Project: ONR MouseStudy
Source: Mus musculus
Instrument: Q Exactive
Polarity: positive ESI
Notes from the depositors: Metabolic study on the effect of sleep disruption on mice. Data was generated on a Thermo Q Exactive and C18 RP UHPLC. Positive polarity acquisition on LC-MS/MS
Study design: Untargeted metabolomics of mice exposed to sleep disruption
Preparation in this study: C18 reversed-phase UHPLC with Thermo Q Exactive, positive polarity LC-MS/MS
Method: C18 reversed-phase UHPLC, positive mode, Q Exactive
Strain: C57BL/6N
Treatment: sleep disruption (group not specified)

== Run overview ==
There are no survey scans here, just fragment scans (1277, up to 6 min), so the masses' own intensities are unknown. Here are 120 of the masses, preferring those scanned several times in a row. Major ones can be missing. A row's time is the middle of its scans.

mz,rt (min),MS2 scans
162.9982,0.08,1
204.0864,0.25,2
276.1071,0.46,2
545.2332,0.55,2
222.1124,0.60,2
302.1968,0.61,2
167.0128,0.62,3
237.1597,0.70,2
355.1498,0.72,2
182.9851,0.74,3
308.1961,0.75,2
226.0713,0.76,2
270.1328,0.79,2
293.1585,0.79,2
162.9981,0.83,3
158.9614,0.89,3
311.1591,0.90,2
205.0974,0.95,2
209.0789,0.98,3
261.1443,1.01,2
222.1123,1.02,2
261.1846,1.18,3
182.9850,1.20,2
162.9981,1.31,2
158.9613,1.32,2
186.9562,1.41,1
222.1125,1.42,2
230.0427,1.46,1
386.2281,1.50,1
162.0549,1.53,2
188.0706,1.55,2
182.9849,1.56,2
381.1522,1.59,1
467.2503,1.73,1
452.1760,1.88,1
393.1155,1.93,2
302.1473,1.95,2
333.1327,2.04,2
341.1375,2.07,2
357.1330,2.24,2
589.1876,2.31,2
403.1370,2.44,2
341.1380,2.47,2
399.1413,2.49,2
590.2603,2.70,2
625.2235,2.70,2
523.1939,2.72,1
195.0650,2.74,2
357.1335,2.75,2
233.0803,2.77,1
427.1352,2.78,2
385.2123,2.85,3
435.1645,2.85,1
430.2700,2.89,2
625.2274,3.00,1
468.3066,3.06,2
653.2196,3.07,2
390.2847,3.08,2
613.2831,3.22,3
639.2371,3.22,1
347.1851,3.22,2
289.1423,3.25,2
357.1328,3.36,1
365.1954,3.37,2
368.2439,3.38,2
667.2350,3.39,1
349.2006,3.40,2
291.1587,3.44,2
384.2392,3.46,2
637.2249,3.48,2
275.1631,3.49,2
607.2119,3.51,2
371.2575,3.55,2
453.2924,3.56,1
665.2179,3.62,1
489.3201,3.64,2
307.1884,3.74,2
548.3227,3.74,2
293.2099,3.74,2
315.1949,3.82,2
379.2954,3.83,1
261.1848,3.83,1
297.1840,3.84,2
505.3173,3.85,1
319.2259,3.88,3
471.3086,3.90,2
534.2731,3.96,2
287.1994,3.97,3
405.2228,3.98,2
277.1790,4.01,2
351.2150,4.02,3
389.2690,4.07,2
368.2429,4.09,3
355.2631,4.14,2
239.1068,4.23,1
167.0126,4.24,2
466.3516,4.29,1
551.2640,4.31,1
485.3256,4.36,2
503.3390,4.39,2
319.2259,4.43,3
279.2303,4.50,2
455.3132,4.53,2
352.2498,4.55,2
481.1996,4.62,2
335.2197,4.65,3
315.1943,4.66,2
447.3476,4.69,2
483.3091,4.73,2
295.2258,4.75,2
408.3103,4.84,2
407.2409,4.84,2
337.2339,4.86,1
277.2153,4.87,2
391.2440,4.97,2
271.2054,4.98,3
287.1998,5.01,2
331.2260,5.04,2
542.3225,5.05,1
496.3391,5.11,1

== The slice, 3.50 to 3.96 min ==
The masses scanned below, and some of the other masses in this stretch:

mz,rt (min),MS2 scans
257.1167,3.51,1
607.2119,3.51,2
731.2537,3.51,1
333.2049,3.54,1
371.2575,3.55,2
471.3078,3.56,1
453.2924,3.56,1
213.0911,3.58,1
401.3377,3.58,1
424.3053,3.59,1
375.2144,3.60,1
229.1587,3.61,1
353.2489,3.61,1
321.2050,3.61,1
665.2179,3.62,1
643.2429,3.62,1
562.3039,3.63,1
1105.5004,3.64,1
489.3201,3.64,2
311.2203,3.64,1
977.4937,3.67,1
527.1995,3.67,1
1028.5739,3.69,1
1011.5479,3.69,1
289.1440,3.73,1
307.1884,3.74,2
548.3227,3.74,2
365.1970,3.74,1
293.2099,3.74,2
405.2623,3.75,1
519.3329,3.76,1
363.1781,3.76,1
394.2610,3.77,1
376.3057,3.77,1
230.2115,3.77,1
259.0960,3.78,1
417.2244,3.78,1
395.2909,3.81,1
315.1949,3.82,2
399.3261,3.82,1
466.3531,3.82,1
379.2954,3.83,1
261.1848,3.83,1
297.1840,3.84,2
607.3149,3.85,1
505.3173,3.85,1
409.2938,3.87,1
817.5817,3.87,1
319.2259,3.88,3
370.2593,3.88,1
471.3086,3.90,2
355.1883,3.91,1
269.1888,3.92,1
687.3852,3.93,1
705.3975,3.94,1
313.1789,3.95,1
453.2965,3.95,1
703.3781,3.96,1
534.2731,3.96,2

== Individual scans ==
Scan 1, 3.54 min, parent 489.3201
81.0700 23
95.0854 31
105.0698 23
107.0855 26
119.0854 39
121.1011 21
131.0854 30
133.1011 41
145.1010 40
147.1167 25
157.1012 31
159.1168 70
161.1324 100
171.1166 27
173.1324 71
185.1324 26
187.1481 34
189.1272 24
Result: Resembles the [M+H-H2O]+ spectrum of Arjungenin (CC1(C)CCC2(C(=O)O)CCC3(C)C(=CCC4C5(C)CC(O)C(O)C(C)(CO)C5CCC43C)C2C1O, m/z 487.3418); the precursor differs by +O -CH2. Ion formula C29H45O6+. The formula is firmer than the structure.
Peaks: 95.0854 C7H11+ | 105.0698 C8H9+ | 119.0854 C9H11+ | 121.1011 C9H13+ | 131.0854 C10H11+ | 133.1011 C10H13+ | 145.1010 C11H13+ | 147.1167 C11H15+ | 157.1012 C12H13+ | 159.1168 C12H15+ | 161.1324 C12H17+ | 171.1166 C13H15+ | 173.1324 C13H17+ | 185.1324 C14H17+ | 187.1481 C14H19+ | 189.1272 C13H17O+

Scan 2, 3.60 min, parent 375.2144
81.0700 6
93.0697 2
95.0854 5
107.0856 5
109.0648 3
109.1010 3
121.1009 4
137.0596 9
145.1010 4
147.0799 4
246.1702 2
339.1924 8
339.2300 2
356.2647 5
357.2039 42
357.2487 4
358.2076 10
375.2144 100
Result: Ion formula probably C20H32NaO5+. (p = 0.66).
Peaks: 81.0700 C6H9+ | 93.0697 C7H9+ | 95.0854 C7H11+ | 107.0856 C8H11+ | 109.0648 C7H9O+ | 109.1010 C8H13+ | 121.1009 C9H13+ | 137.0596 C8H9O2+ | 145.1010 C11H13+ | 147.0799 C10H11O+ | 357.2039 C20H30NaO4+ | 375.2144 precursor
Possible structures for C20H32O5 [M+Na]+ (probability): 15-keto Prostaglandin E1, CCCCCC(=O)C=CC1C(O)CC(=O)C1CCCCCCC(=O)O 0.26 | 15-keto-PGF2alpha (LMFA03010026), CCCCCC(=O)C=CC1C(O)CC(O)C1CC=CCCCC(=O)O 0.03 | something else 0.71

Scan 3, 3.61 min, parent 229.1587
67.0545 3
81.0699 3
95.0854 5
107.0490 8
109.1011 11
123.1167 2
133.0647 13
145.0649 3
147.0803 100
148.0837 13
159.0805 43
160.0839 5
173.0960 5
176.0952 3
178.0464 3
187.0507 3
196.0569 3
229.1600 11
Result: The ion is C16H21O+. (p = 0.99).
Peaks: 95.0854 C7H11+ | 107.0490 C7H7O+ | 109.1011 C8H13+ | 133.0647 C9H9O+ | 147.0803 C10H11O+ | 159.0805 C11H11O+ | 173.0960 C12H13O+ | 229.1600 precursor

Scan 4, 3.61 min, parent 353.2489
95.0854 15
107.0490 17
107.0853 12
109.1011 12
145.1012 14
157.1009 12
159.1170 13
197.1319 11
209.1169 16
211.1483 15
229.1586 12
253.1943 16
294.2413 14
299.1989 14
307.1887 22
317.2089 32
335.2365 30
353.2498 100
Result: Ion formula probably C24H33O2+. This scan alone may not settle the call. (p = 0.79).
Peaks: 95.0854 C7H11+ | 107.0490 C7H7O+ | 107.0853 C8H11+ | 109.1011 C8H13+ | 145.1012 C11H13+ | 157.1009 C12H13+ | 159.1170 C12H15+ | 197.1319 C15H17+ | 211.1483 C16H19+ | 229.1586 C16H21O+ | 253.1943 C19H25+ | 299.1989 C20H27O2+ | 335.2365 C24H31O+ | 353.2498 precursor

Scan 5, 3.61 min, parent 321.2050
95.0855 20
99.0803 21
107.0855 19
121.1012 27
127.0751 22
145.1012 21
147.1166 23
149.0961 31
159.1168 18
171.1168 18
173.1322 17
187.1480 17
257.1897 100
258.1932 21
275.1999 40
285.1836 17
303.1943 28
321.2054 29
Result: Likely formula C19H28O4 ([M+H]+, ion C19H29O4+). (p = 0.71).
Peaks: 95.0855 C7H11+ | 99.0803 C6H11O+ | 107.0855 C8H11+ | 121.1012 C9H13+ | 127.0751 C7H11O2+ | 145.1012 C11H13+ | 147.1166 C11H15+ | 149.0961 C10H13O+ | 159.1168 C12H15+ | 171.1168 C13H15+ | 173.1322 C13H17+ | 187.1480 C14H19+ | 257.1897 C18H25O+ | 275.1999 C18H27O2+ | 285.1836 C19H25O2+ | 303.1943 C19H27O3+ | 321.2054 precursor

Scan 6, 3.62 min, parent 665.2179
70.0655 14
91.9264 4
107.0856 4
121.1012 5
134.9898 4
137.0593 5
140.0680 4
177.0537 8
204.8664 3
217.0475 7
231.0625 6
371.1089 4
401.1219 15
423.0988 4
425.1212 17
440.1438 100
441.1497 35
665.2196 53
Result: By mass alone: 121.1012 C9H13+, 70.0655 C4H8N+. No confident formula. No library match.

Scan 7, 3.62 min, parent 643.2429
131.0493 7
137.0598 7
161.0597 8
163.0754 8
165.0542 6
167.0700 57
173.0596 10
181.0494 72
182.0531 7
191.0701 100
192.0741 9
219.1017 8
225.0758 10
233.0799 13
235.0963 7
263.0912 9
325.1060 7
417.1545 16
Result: HDPP-syringaresinol, C33H38O13, [M+H]+, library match (level 2). SMILES COc1cc(C(=O)C(CO)Oc2c(OC)cc(C3OCC4C(c5cc(OC)c(O)c(OC)c5)OCC34)cc2OC)cc(OC)c1O.
Peaks: 131.0493 C9H7O+ | 137.0598 C8H9O2+ | 161.0597 C10H9O2+ | 163.0754 C10H11O2+ | 165.0542 C9H9O3+ | 167.0700 C9H11O3+ | 173.0596 C11H9O2+ | 181.0494 C9H9O4+ from *C(=O)c1cc(OC)c(O)c(OC)c1 | 191.0701 C11H11O3+ | 219.1017 C13H15O3+ | 225.0758 C11H13O5+ from *C(CO)C(=O)c1cc(OC)c(O)c(OC)c1 | 233.0799 C13H13O4+ | 235.0963 C13H15O4+ | 263.0912 C14H15O5+ | 325.1060 C19H17O5+ | 417.1545 C22H25O8+

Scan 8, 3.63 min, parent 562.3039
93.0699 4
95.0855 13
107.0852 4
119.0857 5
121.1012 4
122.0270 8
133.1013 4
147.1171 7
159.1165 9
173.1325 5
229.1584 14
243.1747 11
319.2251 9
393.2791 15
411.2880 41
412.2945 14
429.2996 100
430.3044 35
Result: Likely formula C27H44O9S ([M+NH4]+, ion C27H48NO9S+).

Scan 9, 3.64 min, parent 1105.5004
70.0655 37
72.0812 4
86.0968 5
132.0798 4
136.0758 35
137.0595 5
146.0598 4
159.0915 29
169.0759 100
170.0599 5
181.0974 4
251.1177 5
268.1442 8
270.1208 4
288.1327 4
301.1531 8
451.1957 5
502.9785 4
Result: By mass alone: 159.0915 C10H11N2+, 86.0968 C5H12N+, 70.0655 C4H8N+. No confident formula. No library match.

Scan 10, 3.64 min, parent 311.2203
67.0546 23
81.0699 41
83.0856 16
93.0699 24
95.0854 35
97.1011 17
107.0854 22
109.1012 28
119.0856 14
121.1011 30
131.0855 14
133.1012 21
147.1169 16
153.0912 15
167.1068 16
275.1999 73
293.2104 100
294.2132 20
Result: The ion is C18H31O4+. (p = 1.00).
Peaks: 67.0546 C5H7+ | 81.0699 C6H9+ | 83.0856 C6H11+ | 93.0699 C7H9+ | 95.0854 C7H11+ | 97.1011 C7H13+ | 107.0854 C8H11+ | 109.1012 C8H13+ | 119.0856 C9H11+ | 121.1011 C9H13+ | 131.0855 C10H11+ | 133.1012 C10H13+ | 147.1169 C11H15+ | 153.0912 C9H13O2+ | 167.1068 C10H15O2+ | 275.1999 C18H27O2+ | 293.2104 C18H29O3+

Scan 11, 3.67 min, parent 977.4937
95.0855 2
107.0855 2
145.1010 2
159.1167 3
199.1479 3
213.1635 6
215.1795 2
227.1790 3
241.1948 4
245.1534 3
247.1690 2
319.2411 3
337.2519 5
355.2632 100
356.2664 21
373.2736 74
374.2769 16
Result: The ion is C48H81O16S2+. (p = 1.00). Likely class: Steroids and steroid derivatives.
Peaks: 213.1635 C16H21+ | 337.2519 C24H33O+ | 355.2632 C24H35O2+ | 373.2736 C24H37O3+
Possible structures for C24H40O8S [2M+H]+ (probability): Cholic acid 3-sulfate, CC(CCC(=O)O)C1CCC2C3C(O)CC4CC(OS(=O)(=O)O)CCC4(C)C3CC(O)C12C 0.13 | something else 0.87

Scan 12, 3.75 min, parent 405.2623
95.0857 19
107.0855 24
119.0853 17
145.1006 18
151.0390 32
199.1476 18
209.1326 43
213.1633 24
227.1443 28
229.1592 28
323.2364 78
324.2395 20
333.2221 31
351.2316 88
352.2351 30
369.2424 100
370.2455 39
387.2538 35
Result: Likely formula C24H36O5 ([M+H]+, ion C24H37O5+). (p = 0.91). Likely class: Steroids and steroid derivatives.
Peaks: 95.0857 C7H11+ | 107.0855 C8H11+ | 119.0853 C9H11+ | 145.1006 C11H13+ | 151.0390 C8H7O3+ | 199.1476 C15H19+ | 209.1326 C16H17+ | 213.1633 C16H21+ | 227.1443 C16H19O+ | 229.1592 C16H21O+ | 323.2364 C23H31O+ | 333.2221 C24H29O+ | 351.2316 C24H31O2+ | 369.2424 C24H33O3+ | 387.2538 C24H35O4+
Possible structures for C24H36O5 [M+H]+ (probability): 7beta-hydroxy-3,12-dioxo-5beta-cholan-24-oate, CC(CCC(=O)O)C1CCC2C3C(O)CC4CC(=O)CCC4(C)C3CC(=O)C12C 0.10 | something else 0.90

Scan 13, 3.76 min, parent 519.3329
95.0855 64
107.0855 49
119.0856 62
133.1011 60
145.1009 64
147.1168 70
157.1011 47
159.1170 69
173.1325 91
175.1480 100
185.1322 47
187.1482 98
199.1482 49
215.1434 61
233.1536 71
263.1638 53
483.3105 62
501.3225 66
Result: Ion formula probably C30H47O7+. (p = 0.88).
Peaks: 95.0855 C7H11+ | 107.0855 C8H11+ | 119.0856 C9H11+ | 133.1011 C10H13+ | 145.1009 C11H13+ | 147.1168 C11H15+ | 157.1011 C12H13+ | 159.1170 C12H15+ | 173.1325 C13H17+ | 175.1480 C13H19+ | 185.1322 C14H17+ | 187.1482 C14H19+ | 199.1482 C15H19+ | 215.1434 C15H19O+ | 233.1536 C15H21O2+ | 263.1638 C16H23O3+ | 483.3105 C30H43O5+ | 501.3225 C30H45O6+

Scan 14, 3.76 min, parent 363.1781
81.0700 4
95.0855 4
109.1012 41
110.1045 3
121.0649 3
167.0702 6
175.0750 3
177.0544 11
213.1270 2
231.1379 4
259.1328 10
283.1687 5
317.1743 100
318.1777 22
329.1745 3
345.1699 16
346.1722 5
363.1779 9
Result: Likely formula C20H26O6 ([M+H]+, ion C20H27O6+). (p = 0.70).
Peaks: 81.0700 C6H9+ | 109.1012 C8H13+ | 167.0702 C9H11O3+ | 177.0544 C10H9O3+ | 231.1379 C15H19O2+ | 259.1328 C16H19O3+ | 283.1687 C19H23O2+ | 317.1743 C19H25O4+ | 345.1699 C20H25O5+ | 363.1779 precursor

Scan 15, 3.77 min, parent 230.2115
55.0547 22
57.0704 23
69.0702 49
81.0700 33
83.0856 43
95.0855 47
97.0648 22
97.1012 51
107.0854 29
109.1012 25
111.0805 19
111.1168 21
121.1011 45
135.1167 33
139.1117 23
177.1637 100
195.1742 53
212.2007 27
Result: The ion is C13H28NO2+. (p = 0.99). Likely class: Fatty Acyls.
Peaks: 55.0547 C4H7+ | 57.0704 C4H9+ | 69.0702 C5H9+ | 81.0700 C6H9+ | 83.0856 C6H11+ | 95.0855 C7H11+ | 97.0648 C6H9O+ | 97.1012 C7H13+ | 107.0854 C8H11+ | 109.1012 C8H13+ | 111.0805 C7H11O+ | 111.1168 C8H15+ | 121.1011 C9H13+ | 135.1167 C10H15+ | 177.1637 C13H21+ | 195.1742 C13H23O+ | 212.2007 C13H26NO+

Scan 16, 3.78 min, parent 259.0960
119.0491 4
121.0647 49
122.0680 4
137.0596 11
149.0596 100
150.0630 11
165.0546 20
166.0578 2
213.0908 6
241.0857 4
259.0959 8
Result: Best structure, with high confidence: O-Desmethylangolensin, CC(C(=O)c1ccc(O)cc1O)c1ccc(O)cc1 (C15H14O4, [M+H]+). (p = 0.97). Likely class: Stilbenes.
Peaks: 121.0647 C8H9O+ from *C(C)c1ccc(O)cc1 | 137.0596 C8H9O2+ | 149.0596 C9H9O2+ from *C(=O)C(C)c1ccc(O)cc1 | 165.0546 C9H9O3+ from *C(C)C(=O)c1ccc(O)cc1O | 213.0908 C14H13O2+ | 259.0959 precursor
Possible structures for C15H14O4 [M+H]+ (probability): O-Desmethylangolensin, CC(C(=O)c1ccc(O)cc1O)c1ccc(O)cc1 0.97 | something else 0.03

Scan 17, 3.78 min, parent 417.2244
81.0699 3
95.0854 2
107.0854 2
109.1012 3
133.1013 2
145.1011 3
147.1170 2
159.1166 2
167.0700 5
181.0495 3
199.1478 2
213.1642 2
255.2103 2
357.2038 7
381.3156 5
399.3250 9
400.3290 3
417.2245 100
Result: Losses from the precursor: C2H4O2 to 357.2038. By mass alone: 159.1166 C12H15+, 147.1170 C11H15+, 145.1011 C11H13+, 133.1013 C10H13+, 109.1012 C8H13+, 107.0854 C8H11+, 95.0854 C7H11+, 81.0699 C6H9+. No confident formula. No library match.

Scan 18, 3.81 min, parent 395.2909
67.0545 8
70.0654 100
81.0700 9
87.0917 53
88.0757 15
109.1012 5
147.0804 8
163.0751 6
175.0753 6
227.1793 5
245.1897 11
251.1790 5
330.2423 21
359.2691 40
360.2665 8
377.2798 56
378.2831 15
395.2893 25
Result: Likely formula C22H38N2O4 ([M+H]+, ion C22H39N2O4+). (p = 0.84).
Peaks: 67.0545 C5H7+ | 70.0654 C4H8N+ | 81.0700 C6H9+ | 87.0917 C4H11N2+ | 88.0757 C4H10NO+ | 109.1012 C8H13+ | 147.0804 C10H11O+ | 163.0751 C10H11O2+ | 175.0753 C11H11O2+ | 245.1897 C17H25O+ | 251.1790 C19H23+ | 330.2423 C21H32NO2+ | 359.2691 C22H35N2O2+ | 377.2798 C22H37N2O3+ | 395.2893 precursor

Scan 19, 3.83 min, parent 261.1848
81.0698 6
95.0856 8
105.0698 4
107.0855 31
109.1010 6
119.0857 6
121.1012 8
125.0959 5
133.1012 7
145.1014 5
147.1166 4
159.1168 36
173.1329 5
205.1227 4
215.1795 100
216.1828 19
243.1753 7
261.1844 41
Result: The ion is C17H25O2+. (p = 1.00).
Peaks: 81.0698 C6H9+ | 95.0856 C7H11+ | 105.0698 C8H9+ | 107.0855 C8H11+ | 109.1010 C8H13+ | 119.0857 C9H11+ | 121.1012 C9H13+ | 125.0959 C8H13O+ | 133.1012 C10H13+ | 145.1014 C11H13+ | 147.1166 C11H15+ | 159.1168 C12H15+ | 173.1329 C13H17+ | 205.1227 C13H17O2+ | 215.1795 C16H23+ | 243.1753 C17H23O+ | 261.1844 precursor

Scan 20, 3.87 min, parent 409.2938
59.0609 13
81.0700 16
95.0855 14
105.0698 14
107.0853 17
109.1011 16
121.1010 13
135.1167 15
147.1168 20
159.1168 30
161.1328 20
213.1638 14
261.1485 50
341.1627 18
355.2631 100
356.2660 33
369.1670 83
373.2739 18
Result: The ion is C24H41O5+. (p = 0.94). Likely class: Steroids and steroid derivatives.
Peaks: 81.0700 C6H9+ | 95.0855 C7H11+ | 105.0698 C8H9+ | 107.0853 C8H11+ | 109.1011 C8H13+ | 121.1010 C9H13+ | 135.1167 C10H15+ | 147.1168 C11H15+ | 159.1168 C12H15+ | 161.1328 C12H17+ | 213.1638 C16H21+ | 355.2631 C24H35O2+ | 373.2739 C24H37O3+

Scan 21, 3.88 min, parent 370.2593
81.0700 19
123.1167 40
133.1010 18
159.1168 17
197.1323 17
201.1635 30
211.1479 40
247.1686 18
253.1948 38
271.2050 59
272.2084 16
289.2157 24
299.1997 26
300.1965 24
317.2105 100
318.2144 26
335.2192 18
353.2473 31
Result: The ion is C20H36NO5+. (p = 0.99).
Peaks: 81.0700 C6H9+ | 123.1167 C9H15+ | 133.1010 C10H13+ | 159.1168 C12H15+ | 197.1323 C15H17+ | 201.1635 C15H21+ | 253.1948 C19H25+ | 271.2050 C19H27O+ | 289.2157 C19H29O2+ | 299.1997 C20H27O2+ | 300.1965 C19H26NO2+ | 317.2105 C20H29O3+ | 335.2192 C20H31O4+

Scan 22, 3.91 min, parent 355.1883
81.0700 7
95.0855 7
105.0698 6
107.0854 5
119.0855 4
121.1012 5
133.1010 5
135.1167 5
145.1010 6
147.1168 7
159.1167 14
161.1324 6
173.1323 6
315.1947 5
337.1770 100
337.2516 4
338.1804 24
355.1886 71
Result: Likely formula C20H28O4 ([M+Na]+, ion C20H28NaO4+). (p = 0.97). Likely class: Prenol lipids.
Peaks: 81.0700 C6H9+ | 95.0855 C7H11+ | 105.0698 C8H9+ | 107.0854 C8H11+ | 119.0855 C9H11+ | 121.1012 C9H13+ | 133.1010 C10H13+ | 135.1167 C10H15+ | 145.1010 C11H13+ | 147.1168 C11H15+ | 159.1167 C12H15+ | 161.1324 C12H17+ | 173.1323 C13H17+ | 337.1770 C20H26NaO3+ | 355.1886 precursor

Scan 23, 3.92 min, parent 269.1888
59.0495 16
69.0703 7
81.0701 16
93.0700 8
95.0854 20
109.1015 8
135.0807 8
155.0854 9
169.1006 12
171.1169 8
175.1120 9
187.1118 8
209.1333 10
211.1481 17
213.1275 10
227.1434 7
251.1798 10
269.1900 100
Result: The ion is C19H25O+. (p = 1.00).
Peaks: 59.0495 C3H7O+ | 69.0703 C5H9+ | 81.0701 C6H9+ | 93.0700 C7H9+ | 95.0854 C7H11+ | 109.1015 C8H13+ | 135.0807 C9H11O+ | 155.0854 C12H11+ | 169.1006 C13H13+ | 171.1169 C13H15+ | 175.1120 C12H15O+ | 187.1118 C13H15O+ | 209.1333 C16H17+ | 211.1481 C16H19+ | 213.1275 C15H17O+ | 227.1434 C16H19O+ | 251.1798 C19H23+ | 269.1900 precursor

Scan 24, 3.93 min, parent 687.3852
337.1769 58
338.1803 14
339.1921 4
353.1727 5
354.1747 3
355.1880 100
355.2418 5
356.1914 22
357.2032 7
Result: Comes out with scan 22, and the two masses fit one molecule, C20H28O4, as [M+Na]+ there and [2M+Na]+ here. So this ion is probably C40H56NaO8+.
Peaks: 337.1769 C20H26NaO3+

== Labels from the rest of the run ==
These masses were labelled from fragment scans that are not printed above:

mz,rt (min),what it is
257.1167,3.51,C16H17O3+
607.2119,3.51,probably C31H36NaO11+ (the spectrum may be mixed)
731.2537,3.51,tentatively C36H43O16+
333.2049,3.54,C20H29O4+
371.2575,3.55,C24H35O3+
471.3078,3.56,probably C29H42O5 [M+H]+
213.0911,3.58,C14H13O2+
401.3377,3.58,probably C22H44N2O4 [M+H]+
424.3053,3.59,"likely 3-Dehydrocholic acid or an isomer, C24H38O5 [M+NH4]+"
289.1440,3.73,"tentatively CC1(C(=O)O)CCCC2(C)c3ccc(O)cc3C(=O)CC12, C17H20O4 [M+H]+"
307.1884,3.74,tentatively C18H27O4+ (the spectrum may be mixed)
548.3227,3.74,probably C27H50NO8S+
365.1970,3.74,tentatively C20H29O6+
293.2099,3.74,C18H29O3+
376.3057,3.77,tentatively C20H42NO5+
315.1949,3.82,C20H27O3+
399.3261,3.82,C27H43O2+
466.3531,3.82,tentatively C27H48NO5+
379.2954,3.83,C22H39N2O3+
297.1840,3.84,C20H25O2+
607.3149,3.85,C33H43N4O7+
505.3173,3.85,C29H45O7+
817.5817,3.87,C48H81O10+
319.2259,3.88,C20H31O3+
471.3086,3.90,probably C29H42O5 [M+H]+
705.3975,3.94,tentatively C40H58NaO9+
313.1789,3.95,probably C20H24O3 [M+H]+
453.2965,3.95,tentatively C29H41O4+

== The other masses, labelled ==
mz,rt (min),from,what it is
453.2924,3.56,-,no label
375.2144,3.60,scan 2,tentatively C20H32NaO5+
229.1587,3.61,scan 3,C16H21O+
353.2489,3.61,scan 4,tentatively C24H33O2+
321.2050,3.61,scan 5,probably C19H28O4 [M+H]+
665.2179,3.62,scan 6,no label
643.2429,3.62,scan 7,"putatively HDPP-syringaresinol, C33H38O13 [M+H]+"
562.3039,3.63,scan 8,probably C27H44O9S [M+NH4]+
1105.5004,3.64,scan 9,no label
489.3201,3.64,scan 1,C29H45O6+
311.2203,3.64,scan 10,C18H31O4+
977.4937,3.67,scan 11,C48H81O16S2+
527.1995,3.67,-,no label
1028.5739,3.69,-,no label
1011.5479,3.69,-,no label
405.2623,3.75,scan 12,probably C24H36O5 [M+H]+
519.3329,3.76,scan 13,tentatively C30H47O7+
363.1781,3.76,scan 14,probably C20H26O6 [M+H]+
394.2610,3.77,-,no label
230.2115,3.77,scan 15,C13H28NO2+
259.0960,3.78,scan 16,"O-Desmethylangolensin, C15H14O4 [M+H]+"
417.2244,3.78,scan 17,no label
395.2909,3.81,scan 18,probably C22H38N2O4 [M+H]+
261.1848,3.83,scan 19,C17H25O2+
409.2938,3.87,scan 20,C24H41O5+
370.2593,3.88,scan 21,C20H36NO5+
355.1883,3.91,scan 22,probably C20H28O4 [M+Na]+
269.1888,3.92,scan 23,C19H25O+
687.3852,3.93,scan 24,C40H56NaO8+
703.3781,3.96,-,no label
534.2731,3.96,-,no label